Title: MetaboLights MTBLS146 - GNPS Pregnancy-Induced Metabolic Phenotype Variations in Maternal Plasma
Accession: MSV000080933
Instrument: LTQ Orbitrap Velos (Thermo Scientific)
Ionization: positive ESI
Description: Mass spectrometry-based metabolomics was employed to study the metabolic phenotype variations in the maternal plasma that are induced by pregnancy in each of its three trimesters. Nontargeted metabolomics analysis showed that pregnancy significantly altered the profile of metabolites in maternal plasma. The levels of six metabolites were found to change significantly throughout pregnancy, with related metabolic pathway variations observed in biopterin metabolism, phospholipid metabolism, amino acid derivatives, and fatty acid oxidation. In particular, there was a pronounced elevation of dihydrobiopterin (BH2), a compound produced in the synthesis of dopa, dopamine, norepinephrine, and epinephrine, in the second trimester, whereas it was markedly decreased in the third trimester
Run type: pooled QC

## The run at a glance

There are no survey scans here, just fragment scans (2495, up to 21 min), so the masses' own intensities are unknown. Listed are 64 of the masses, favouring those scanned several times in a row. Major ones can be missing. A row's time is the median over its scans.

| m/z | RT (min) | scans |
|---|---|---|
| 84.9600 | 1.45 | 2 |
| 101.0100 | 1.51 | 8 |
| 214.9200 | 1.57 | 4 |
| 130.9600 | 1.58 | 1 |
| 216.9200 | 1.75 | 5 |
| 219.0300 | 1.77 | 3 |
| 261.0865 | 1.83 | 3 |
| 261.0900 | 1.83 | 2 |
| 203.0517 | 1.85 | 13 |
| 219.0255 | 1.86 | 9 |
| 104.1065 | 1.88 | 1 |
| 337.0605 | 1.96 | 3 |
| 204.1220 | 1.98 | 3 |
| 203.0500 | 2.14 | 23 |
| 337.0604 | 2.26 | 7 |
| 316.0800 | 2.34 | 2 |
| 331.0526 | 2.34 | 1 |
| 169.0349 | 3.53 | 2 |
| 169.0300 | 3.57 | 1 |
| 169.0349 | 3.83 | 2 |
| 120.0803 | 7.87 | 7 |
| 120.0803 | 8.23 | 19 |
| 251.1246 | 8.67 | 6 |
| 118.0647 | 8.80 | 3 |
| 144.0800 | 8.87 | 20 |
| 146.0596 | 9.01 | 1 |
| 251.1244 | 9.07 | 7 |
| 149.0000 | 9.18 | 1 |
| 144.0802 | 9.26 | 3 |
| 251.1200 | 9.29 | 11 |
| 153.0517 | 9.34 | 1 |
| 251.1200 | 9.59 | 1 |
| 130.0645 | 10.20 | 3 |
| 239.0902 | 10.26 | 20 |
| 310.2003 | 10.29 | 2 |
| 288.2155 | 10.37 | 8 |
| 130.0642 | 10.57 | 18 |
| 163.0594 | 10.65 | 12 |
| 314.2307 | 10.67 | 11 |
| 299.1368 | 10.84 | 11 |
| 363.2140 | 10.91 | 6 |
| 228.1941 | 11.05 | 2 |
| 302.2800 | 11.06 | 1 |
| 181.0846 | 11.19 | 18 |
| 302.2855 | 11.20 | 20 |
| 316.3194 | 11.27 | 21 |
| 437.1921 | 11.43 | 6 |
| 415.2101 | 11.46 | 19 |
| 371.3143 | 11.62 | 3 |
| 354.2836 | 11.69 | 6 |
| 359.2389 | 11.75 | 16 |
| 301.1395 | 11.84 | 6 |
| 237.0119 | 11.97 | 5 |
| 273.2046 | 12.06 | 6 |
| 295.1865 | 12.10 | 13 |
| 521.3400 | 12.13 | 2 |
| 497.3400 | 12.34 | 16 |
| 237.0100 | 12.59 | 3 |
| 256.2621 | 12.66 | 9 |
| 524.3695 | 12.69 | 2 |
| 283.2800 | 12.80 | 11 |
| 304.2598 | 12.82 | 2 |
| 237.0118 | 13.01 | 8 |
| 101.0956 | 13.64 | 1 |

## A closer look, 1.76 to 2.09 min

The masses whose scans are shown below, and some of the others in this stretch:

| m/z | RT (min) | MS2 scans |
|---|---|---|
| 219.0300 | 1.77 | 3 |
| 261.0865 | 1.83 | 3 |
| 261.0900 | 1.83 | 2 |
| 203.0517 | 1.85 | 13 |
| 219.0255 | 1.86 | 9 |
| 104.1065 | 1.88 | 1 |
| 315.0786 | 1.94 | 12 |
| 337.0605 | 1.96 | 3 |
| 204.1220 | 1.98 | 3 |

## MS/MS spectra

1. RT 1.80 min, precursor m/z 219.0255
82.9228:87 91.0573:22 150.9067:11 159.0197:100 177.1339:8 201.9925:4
Likely inorganic or metal-containing ion. A better scan would help confirm this.

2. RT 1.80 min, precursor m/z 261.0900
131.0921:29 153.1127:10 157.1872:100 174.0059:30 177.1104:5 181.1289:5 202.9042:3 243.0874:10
Ion formula C8H18N2NaO4S+; adduct and structure open. A better scan would help confirm this. Some main peaks are unassigned, so the spectrum may be mixed.

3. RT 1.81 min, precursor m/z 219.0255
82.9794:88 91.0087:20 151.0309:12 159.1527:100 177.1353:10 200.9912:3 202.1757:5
Likely inorganic or metal-containing ion. A better scan would help confirm this.

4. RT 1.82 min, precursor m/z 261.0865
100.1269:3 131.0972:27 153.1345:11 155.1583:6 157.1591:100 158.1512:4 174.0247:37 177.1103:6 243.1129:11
Ion formula C8H18N2NaO4S+; adduct and structure open. A better scan would help confirm this. Some main peaks are unassigned, so the spectrum may be mixed.

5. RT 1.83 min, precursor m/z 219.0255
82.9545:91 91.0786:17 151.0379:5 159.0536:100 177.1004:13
Likely inorganic or metal-containing ion. A better scan would help confirm this.

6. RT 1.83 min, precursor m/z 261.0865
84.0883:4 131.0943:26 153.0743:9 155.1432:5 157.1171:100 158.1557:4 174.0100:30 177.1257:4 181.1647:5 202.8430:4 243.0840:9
Ion formula C8H18N2NaO4S+; adduct and structure open. A better scan would help confirm this.

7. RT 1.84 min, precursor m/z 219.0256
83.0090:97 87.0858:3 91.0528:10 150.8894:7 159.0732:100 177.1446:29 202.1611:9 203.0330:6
Likely inorganic or metal-containing ion. A better scan would help confirm this.

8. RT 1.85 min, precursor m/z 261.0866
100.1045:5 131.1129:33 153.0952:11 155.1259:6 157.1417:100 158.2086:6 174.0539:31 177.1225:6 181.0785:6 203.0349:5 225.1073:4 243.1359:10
Ion formula C8H18N2NaO4S+; adduct and structure open. A better scan would help confirm this. Some main peaks are unassigned, so the spectrum may be mixed.

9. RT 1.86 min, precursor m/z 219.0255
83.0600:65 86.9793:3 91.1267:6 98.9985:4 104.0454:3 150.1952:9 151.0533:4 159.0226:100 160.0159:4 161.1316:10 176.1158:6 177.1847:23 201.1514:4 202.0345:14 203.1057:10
Likely inorganic or metal-containing ion. A better scan would help confirm this.

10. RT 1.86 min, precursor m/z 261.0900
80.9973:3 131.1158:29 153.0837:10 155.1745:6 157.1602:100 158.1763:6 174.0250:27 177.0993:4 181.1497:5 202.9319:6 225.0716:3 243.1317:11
Best ion formula, uncertain: C8H18N2NaO4S+. A better scan would help confirm this. Some main peaks are unassigned, so the spectrum may be mixed.

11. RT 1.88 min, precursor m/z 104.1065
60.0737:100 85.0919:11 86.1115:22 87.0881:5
Best ion formula, uncertain: C5H14NO+. A better scan would help confirm this. Some main peaks are unassigned, so the spectrum may be mixed.

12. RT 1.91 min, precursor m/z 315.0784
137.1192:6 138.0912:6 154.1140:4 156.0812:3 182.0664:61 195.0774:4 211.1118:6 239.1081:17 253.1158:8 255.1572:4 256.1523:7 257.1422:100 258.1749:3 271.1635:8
Best ion formula, uncertain: C10H16N2NaO8+. A better scan would help confirm this. Some main peaks are unassigned, so the spectrum may be mixed.

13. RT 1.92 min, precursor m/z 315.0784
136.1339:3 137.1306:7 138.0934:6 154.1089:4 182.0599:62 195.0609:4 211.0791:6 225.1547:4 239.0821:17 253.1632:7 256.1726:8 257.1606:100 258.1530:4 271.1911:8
Best ion formula, uncertain: C10H16N2NaO8+. A better scan would help confirm this. Some main peaks are unassigned, so the spectrum may be mixed.

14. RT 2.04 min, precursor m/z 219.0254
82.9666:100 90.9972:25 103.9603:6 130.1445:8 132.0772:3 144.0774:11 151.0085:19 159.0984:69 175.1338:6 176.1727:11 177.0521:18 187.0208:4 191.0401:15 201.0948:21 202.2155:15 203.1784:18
Likely inorganic or metal-containing ion. A better scan would help confirm this.

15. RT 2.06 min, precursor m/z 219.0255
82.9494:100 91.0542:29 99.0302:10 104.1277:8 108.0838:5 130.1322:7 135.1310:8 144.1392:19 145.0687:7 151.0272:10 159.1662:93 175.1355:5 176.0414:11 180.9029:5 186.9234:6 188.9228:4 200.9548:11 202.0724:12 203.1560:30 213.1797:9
Likely inorganic or metal-containing ion. A better scan would help confirm this.

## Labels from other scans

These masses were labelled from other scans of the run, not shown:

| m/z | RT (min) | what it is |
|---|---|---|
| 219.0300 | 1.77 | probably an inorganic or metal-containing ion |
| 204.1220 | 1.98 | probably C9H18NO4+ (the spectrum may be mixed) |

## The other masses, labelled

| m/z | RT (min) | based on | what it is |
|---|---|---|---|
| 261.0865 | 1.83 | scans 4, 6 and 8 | probably C8H18N2NaO4S+ (the spectrum may be mixed) |
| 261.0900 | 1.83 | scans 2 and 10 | probably C8H18N2NaO4S+ (the spectrum may be mixed) |
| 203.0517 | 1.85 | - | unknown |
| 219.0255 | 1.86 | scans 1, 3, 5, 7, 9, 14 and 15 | probably an inorganic or metal-containing ion |
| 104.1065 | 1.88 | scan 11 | tentatively C5H14NO+ (the spectrum may be mixed) |
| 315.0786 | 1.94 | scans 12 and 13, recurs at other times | tentatively C10H16N2NaO8+ (the spectrum may be mixed) (perhaps background, or a peak's tail) |
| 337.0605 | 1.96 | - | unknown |